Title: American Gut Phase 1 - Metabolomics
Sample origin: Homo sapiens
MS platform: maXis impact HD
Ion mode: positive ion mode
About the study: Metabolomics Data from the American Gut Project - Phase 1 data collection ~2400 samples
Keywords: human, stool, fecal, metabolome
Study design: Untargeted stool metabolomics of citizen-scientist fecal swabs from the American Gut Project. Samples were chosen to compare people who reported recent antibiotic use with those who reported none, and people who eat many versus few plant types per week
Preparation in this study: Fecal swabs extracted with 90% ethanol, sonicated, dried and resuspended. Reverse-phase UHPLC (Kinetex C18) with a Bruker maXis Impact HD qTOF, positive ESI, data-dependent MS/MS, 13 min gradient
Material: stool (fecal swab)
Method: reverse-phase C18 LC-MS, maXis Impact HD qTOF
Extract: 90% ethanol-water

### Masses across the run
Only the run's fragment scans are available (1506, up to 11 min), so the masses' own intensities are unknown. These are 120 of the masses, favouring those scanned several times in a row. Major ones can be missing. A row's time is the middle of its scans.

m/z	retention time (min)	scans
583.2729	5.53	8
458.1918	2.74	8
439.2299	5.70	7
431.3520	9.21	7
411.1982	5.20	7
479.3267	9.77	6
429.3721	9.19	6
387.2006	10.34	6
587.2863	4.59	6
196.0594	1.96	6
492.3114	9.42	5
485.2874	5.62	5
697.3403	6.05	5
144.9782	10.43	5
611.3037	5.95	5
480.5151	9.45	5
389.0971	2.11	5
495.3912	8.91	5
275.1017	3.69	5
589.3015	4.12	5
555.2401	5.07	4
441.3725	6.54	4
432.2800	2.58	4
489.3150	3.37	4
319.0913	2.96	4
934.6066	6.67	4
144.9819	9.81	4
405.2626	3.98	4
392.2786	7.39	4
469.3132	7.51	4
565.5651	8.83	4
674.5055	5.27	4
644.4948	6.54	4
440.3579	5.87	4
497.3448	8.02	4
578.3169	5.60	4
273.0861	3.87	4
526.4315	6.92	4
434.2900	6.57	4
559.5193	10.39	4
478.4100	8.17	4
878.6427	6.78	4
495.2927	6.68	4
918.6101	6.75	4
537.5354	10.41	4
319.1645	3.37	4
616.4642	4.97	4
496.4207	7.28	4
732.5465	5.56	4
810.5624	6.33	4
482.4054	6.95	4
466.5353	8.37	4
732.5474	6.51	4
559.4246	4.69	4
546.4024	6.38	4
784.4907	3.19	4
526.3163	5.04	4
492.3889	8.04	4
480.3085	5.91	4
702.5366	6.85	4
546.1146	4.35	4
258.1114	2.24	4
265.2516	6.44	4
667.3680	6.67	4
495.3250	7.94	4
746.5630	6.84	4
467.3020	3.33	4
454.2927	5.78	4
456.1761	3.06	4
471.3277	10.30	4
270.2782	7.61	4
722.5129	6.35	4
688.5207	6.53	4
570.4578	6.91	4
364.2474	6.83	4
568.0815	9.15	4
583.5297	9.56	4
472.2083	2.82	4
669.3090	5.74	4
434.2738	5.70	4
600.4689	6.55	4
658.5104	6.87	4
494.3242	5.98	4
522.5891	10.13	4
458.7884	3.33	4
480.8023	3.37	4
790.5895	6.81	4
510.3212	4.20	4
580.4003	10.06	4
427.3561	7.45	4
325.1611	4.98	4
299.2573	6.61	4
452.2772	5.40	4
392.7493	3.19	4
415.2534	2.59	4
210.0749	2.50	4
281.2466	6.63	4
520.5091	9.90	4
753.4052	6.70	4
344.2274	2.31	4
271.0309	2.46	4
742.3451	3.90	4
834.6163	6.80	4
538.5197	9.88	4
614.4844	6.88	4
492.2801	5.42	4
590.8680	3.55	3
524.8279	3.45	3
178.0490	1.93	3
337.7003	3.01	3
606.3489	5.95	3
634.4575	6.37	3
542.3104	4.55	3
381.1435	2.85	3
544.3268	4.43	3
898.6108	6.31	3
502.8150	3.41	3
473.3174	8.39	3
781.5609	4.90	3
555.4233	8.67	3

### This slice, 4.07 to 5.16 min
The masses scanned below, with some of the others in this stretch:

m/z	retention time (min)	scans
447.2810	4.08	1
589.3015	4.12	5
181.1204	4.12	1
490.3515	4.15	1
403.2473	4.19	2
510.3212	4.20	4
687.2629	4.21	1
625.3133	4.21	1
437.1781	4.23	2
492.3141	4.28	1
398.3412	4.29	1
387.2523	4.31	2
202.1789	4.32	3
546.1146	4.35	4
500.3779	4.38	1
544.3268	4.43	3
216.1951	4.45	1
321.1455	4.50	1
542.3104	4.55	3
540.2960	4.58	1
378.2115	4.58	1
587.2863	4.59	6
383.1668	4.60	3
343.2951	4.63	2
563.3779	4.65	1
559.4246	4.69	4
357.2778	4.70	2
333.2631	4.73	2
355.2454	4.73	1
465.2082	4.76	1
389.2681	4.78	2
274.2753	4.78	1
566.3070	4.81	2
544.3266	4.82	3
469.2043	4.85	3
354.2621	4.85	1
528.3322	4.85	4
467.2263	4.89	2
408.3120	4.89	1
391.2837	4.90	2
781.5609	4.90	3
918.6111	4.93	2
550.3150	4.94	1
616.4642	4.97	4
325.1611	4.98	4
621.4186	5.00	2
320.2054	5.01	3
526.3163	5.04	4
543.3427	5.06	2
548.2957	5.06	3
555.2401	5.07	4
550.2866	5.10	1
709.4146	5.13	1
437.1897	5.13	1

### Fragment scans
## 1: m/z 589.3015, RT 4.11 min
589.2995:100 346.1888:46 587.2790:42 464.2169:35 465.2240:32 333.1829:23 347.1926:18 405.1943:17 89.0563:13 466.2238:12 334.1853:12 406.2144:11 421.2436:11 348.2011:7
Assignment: Best ion formula, uncertain: C33H41N4O6+. Likely class: Tetrapyrroles and derivatives. This scan alone may not settle the call.
Assigned peaks:
  405.1943 = C25H27NO4+•
  421.2436 = C21H33N4O5+
  464.2169 = C26H30N3O5+
  465.2240 = C28H33O6+
  589.2995 = precursor

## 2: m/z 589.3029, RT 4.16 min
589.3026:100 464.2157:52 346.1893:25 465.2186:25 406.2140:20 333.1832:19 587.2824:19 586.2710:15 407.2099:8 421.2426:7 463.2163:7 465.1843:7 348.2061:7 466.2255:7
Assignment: Likely formula C33H40N4O6 ([M+H]+, ion C33H41N4O6+). Likely class: Tetrapyrroles and derivatives. This scan alone may not settle the call.
Ranked candidates for C33H40N4O6 [M+H]+:
  C=CC1=C(C)C(CC2=NC(=Cc3[nH]c(CC4NC(=O)C(C)=C4CC)c(C)c3CCC(=O)O)C(CCC(=O)O)=C2C)NC1=O (27%)
  CCC1=C(C)C(C=c2[nH]c(=Cc3[nH]c(CC4NC(=O)C(C)=C4CC)c(C)c3CCC(=O)O)c(CCC(=O)O)c2C)=NC1=O (3%)
  CCC1=C(C)C(=O)N=C1C=c1[nH]c(=Cc2[nH]c(CC3NC(=O)C(CC)=C3C)c(C)c2CCC(=O)O)c(CCC(=O)O)c1C (3%)
  other (67%)
Assigned peaks:
  333.1832 = C23H25O2+
  346.1893 = C22H24N3O+
  348.2061 = C22H26N3O+
  407.2099 = C28H27N2O+
  421.2426 = C21H33N4O5+
  464.2157 = C26H30N3O5+
  466.2255 = C30H30N2O3+•
  589.3026 = precursor

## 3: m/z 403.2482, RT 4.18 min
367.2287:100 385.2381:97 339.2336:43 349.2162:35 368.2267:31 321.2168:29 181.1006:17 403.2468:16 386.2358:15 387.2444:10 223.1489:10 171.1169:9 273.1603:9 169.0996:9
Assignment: Ion formula C24H35O5+; adduct and structure open.

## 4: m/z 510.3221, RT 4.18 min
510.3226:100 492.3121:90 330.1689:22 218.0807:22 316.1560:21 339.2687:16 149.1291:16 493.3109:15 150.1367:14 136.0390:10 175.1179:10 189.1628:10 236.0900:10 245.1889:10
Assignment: Likely formula C31H45NO6 ([M+H-H2O]+, ion C31H44NO5+). Likely class: Steroids and steroid derivatives. This scan alone may not settle the call.
Assigned peaks:
  136.0390 = C7H6NO2+
  189.1628 = C14H21+
  218.0807 = C12H12NO3+
  236.0900 = C12H14NO4+
  245.1889 = C17H25O+
  330.1689 = C19H24NO4+
  339.2687 = C24H35O+
  492.3121 = C31H42NO4+
  510.3226 = precursor

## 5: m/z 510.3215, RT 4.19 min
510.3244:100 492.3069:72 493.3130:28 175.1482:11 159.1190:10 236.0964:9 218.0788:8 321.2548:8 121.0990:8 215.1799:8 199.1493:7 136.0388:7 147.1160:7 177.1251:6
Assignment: Low-mass fragments fit 147.1160 C11H15+. No confident formula. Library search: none.

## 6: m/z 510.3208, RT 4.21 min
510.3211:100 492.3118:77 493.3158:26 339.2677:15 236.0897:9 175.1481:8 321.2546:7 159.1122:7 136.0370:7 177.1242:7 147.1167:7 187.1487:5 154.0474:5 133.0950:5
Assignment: Best ion formula, uncertain: C31H44NO5+. Likely class: Steroids and steroid derivatives.
Assigned peaks:
  147.1167 = C11H15+
  175.1481 = C13H19+
  187.1487 = C14H19+
  339.2677 = C24H35O+
  492.3118 = C31H42NO4+
  510.3211 = precursor

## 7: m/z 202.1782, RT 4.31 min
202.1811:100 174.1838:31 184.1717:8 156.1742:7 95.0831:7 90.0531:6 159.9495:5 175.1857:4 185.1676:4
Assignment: Losses from the precursor: CO to 174.1838. Low-mass fragments fit 174.1838 C10H24NO+, 156.1742 C10H22N+. No confident formula. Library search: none.

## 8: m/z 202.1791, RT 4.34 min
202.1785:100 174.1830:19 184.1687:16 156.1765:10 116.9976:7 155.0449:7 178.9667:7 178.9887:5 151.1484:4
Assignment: Best ion formula, uncertain: C11H24NO2+.

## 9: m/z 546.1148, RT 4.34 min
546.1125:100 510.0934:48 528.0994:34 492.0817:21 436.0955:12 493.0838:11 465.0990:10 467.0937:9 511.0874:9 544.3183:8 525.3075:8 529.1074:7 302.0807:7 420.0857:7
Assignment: Likely formula C27H19N3O10 ([M+H]+, ion C27H20N3O10+). This scan alone may not settle the call.
Ranked candidates for C27H19N3O10 [M+H]+:
  O=C(O)c1cc(N=C2C=C(Nc3ccc(O)c(C(=O)O)c3)C(=Nc3ccc(O)c(C(=O)O)c3)C=C2O)ccc1O (13%)
  other (87%)
Assigned peaks:
  420.0857 = C26H14NO5+
  492.0817 = C27H14N3O7+
  493.0838 = C24H17N2O10+
  510.0934 = C27H16N3O8+
  528.0994 = C27H18N3O9+
  529.1074 = C27H19N3O9+•
  546.1125 = precursor

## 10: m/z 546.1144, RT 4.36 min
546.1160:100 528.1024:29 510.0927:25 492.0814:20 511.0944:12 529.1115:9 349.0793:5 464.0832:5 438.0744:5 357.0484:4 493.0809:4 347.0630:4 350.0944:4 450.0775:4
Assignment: Best ion formula, uncertain: C27H20N3O10+.
Ranked candidates for C27H19N3O10 [M+H]+:
  O=C(O)c1cc(N=C2C=C(Nc3ccc(O)c(C(=O)O)c3)C(=Nc3ccc(O)c(C(=O)O)c3)C=C2O)ccc1O (18%)
  other (82%)
Assigned peaks:
  347.0630 = C16H13NO8+•
  350.0944 = C24H14O3+•
  438.0744 = C26H14O7+•
  464.0832 = C23H16N2O9+•
  492.0814 = C27H14N3O7+
  510.0927 = C27H16N3O8+
  528.1024 = C27H18N3O9+
  529.1115 = C27H19N3O9+•
  546.1160 = precursor

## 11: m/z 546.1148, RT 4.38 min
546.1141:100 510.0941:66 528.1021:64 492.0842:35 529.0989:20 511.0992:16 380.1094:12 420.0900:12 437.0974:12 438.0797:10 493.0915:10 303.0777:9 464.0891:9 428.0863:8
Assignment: Best ion formula, uncertain: C27H20N3O10+.
Assigned peaks:
  428.0863 = C23H14N3O6+
  437.0974 = C22H17N2O8+
  438.0797 = C22H16NO9+
  464.0891 = C26H14N3O6+
  492.0842 = C27H14N3O7+
  493.0915 = C27H15N3O7+•
  510.0941 = C27H16N3O8+
  528.1021 = C27H18N3O9+
  546.1141 = precursor

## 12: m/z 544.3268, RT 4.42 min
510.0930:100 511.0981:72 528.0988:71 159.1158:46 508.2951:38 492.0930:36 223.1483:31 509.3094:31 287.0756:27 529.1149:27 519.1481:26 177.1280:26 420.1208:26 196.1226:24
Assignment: Low-mass fragments fit 159.1158 C12H15+. No confident formula. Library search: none.

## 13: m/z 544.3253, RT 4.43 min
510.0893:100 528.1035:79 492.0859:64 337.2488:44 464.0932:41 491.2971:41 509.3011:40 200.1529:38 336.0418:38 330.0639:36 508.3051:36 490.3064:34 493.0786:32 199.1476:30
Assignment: Losses from the precursor: 2 H2O to 508.3051. No confident formula. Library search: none.

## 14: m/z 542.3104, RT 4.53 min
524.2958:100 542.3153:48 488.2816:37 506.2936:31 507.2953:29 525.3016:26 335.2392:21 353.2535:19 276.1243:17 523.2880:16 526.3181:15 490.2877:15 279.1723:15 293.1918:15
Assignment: Best ion formula, uncertain: C31H44NO7+.

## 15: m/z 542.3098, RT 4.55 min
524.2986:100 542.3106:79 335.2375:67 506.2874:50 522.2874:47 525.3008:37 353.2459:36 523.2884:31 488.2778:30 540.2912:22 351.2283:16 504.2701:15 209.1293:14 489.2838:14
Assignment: Likely formula C31H43NO7 ([M+H]+, ion C31H44NO7+). Likely class: Steroids and steroid derivatives.
Assigned peaks:
  335.2375 = C24H31O+
  353.2459 = C24H33O2+
  488.2778 = C31H38NO4+
  506.2874 = C31H40NO5+
  524.2986 = C31H42NO6+
  542.3106 = precursor

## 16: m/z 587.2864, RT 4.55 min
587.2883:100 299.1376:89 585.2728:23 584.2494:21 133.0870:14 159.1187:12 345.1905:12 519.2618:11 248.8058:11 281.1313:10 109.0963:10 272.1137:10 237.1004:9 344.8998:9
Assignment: Best ion formula, uncertain: C33H39N4O6+. Likely class: Tetrapyrroles and derivatives.
Assigned peaks:
  237.1004 = C15H13N2O+
  272.1137 = C12H18NO6+
  281.1313 = C22H17+
  299.1376 = C17H19N2O3+
  345.1905 = C18H25N4O3+
  519.2618 = C29H35N4O5+
  587.2883 = precursor

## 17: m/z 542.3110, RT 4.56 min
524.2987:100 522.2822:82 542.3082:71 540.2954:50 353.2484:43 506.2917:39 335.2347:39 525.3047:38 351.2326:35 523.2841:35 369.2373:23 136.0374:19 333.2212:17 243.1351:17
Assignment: Likely formula C31H43NO7 ([M+H]+, ion C31H44NO7+). Likely class: Steroids and steroid derivatives.
Assigned peaks:
  333.2212 = C24H29O+
  335.2347 = C24H31O+
  351.2326 = C24H31O2+
  353.2484 = C24H33O2+
  506.2917 = C31H40NO5+
  524.2987 = C31H42NO6+
  542.3082 = precursor

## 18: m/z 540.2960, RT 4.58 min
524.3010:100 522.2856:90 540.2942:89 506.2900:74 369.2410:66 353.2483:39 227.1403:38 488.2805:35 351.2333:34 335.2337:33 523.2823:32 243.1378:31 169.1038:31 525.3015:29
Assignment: Losses from the precursor: H2O to 522.2856. Candidate ion formulas, none certain: C26H47NNaO7S+, score 0.72. Top candidate: [M+Na]+ of C26H47NO7S. Assuming C26H47NNaO7S+: peaks explained: 522.2856 C26H45NNaO6S+, 227.1403 C14H20NaO+, 169.1038 C10H17S+. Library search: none.

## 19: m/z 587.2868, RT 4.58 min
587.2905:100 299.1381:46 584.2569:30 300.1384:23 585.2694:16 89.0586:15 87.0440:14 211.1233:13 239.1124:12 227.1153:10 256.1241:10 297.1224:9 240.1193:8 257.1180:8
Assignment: Low-mass fragments fit 89.0586 C4H9O2+, 87.0440 C4H7O2+. No confident formula. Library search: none.

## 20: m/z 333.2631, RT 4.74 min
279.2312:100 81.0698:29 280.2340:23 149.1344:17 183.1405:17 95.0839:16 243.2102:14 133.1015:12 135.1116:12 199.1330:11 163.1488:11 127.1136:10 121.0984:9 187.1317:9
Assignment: Likely formula C18H36O5 ([M+H]+, ion C18H37O5+). Likely class: Fatty Acyls.
Assigned peaks:
  81.0698 = C6H9+
  133.1015 = C10H13+
  163.1488 = C12H19+
  187.1317 = C10H19O3+
  243.2102 = C18H27+
  279.2312 = C18H31O2+

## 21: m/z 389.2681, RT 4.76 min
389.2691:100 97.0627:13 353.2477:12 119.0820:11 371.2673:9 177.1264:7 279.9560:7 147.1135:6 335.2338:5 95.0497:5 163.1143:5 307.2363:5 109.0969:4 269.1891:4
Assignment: Best ion formula, uncertain: C24H37O4+.

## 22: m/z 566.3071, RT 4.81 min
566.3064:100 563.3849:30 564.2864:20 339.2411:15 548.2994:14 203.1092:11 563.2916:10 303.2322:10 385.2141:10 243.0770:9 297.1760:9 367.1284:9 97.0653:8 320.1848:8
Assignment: Ion formula C31H45NNaO7+; adduct and structure open. Another ion of the same compound would help confirm this.

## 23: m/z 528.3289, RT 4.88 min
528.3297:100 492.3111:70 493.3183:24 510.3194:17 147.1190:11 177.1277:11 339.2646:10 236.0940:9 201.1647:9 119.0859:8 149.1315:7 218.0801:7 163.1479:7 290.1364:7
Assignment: Likely formula C31H45NO6 ([M+H]+, ion C31H46NO6+). Likely class: Steroids and steroid derivatives. This scan alone may not settle the call.
Ranked candidates for C31H45NO6 [M+H]+:
  CC(CCC(=O)Nc1ccc(O)c(C(=O)O)c1)C1CCC2C3CCC4CC(O)CCC4(C)C3CC(O)C12C (in silico) (11%)
  CC(CCC(=O)Nc1ccc(O)c(C(=O)O)c1)C1CCC2C3C(O)CC4CC(O)CCC4(C)C3CCC12C (7%)
  other (82%)
Assigned peaks:
  119.0859 = C9H11+
  149.1315 = C11H17+
  163.1479 = C12H19+
  177.1277 = C12H17O+
  218.0801 = C12H12NO3+
  290.1364 = C16H20NO4+
  492.3111 = C31H42NO4+
  493.3183 = C31H43NO4+•
  510.3194 = C31H44NO5+
  528.3297 = precursor

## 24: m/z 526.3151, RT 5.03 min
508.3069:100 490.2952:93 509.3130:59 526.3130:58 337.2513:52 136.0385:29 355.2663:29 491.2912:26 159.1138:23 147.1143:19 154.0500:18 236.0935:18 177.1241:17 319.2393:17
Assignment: Best ion formula, uncertain: C31H44NO6+.
Ranked candidates for C31H43NO6 [M+H]+:
  CC(CCC(=O)Nc1ccc(O)c(C(=O)O)c1)C1CCC2C3C(O)CC4CC(=O)CCC4(C)C3CCC12C (in silico) (17%)
  other (83%)
Assigned peaks:
  136.0385 = C7H6NO2+
  154.0500 = C7H8NO3+
  337.2513 = C24H33O+
  490.2952 = C31H40NO4+
  508.3069 = C31H42NO5+
  509.3130 = C31H43NO5+•
  526.3130 = precursor

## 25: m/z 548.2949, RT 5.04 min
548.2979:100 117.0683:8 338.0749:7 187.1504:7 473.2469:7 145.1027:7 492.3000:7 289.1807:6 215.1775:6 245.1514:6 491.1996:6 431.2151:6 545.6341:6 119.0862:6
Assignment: Best ion formula, uncertain: C31H43NNaO6+. Another ion of the same compound would help confirm this.

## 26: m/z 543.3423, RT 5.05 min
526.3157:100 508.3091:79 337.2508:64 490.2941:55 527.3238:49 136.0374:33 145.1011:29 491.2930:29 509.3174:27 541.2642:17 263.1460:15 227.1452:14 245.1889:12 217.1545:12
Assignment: Best ion formula, uncertain: C31H47N2O6+.
Assigned peaks:
  145.1011 = C11H13+
  217.1545 = C10H21N2O3+
  245.1889 = C17H25O+
  337.2508 = C24H33O+
  490.2941 = C31H40NO4+
  526.3157 = C31H44NO6+
  527.3238 = C31H45NO6+•

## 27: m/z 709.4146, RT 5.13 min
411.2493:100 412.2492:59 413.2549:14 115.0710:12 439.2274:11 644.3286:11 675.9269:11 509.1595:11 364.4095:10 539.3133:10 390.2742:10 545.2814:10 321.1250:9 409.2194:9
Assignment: Best ion formula, uncertain: C38H61O12+. Another ion of the same compound would help confirm this.

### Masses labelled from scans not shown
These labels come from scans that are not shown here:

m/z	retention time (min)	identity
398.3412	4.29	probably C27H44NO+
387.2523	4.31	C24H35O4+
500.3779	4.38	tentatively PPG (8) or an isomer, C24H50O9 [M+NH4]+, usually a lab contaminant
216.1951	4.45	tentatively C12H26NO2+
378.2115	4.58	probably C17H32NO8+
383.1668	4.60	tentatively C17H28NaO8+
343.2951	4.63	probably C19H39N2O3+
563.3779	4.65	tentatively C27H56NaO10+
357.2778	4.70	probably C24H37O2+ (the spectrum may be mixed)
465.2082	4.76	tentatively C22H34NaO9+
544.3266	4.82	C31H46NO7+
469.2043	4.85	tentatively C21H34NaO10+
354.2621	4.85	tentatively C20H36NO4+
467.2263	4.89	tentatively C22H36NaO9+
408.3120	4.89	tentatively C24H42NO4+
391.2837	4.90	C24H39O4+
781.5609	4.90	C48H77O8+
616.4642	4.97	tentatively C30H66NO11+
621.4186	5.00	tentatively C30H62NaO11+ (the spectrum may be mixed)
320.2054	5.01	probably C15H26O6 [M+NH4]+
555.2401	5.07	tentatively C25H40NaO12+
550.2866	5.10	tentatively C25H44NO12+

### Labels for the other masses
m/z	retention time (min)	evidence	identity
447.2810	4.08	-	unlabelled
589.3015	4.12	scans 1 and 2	probably C33H40N4O6 [M+H]+
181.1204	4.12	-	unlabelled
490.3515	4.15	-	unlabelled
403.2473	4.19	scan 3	probably C24H35O5+
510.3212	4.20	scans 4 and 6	probably C31H45NO6 [M+H-H2O]+
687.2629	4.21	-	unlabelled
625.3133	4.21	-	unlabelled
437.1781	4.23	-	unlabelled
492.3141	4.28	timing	probably [M+H-2H2O]+ of the molecule that gives 510.3212 (C31H45NO6)
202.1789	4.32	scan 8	tentatively C11H24NO2+
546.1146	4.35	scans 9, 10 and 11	probably C27H19N3O10 [M+H]+
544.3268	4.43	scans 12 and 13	unlabelled
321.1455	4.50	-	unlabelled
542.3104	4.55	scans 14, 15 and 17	probably C31H43NO7 [M+H]+
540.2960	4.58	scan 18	unlabelled
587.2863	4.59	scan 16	tentatively C33H39N4O6+
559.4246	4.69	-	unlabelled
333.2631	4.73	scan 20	probably C18H36O5 [M+H]+
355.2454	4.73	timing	probably [M+Na]+ of the molecule that gives 333.2631 (C18H36O5)
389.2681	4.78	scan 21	tentatively C24H37O4+
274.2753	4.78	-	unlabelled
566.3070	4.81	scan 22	probably C31H45NNaO7+
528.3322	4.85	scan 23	probably C31H45NO6 [M+H]+
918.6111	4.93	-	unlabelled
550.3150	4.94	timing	probably [M+Na]+ of the molecule that gives 528.3322 (C31H45NO6)
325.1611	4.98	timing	probably [M+Na]+ of the molecule that gives 320.2054 (C15H26O6)
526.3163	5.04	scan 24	tentatively C31H44NO6+
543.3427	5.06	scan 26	tentatively C31H47N2O6+
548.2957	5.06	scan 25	tentatively C31H43NNaO6+
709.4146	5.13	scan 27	tentatively C38H61O12+
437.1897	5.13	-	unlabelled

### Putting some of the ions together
- At 4.20 min, 2 masses probably come from one molecule, C31H45NO6: 510.3212 [M+H-H2O]+ and 492.3141 [M+H-2H2O]+.
- At 4.73 min, 2 masses probably come from one molecule, C18H36O5: 333.2631 [M+H]+ and 355.2454 [M+Na]+.
- At 4.85 min, 2 masses probably come from one molecule, C31H45NO6: 528.3322 [M+H]+ and 550.3150 [M+Na]+.
- At 5.01 min, 2 masses probably come from one molecule, C15H26O6: 320.2054 [M+NH4]+ and 325.1611 [M+Na]+.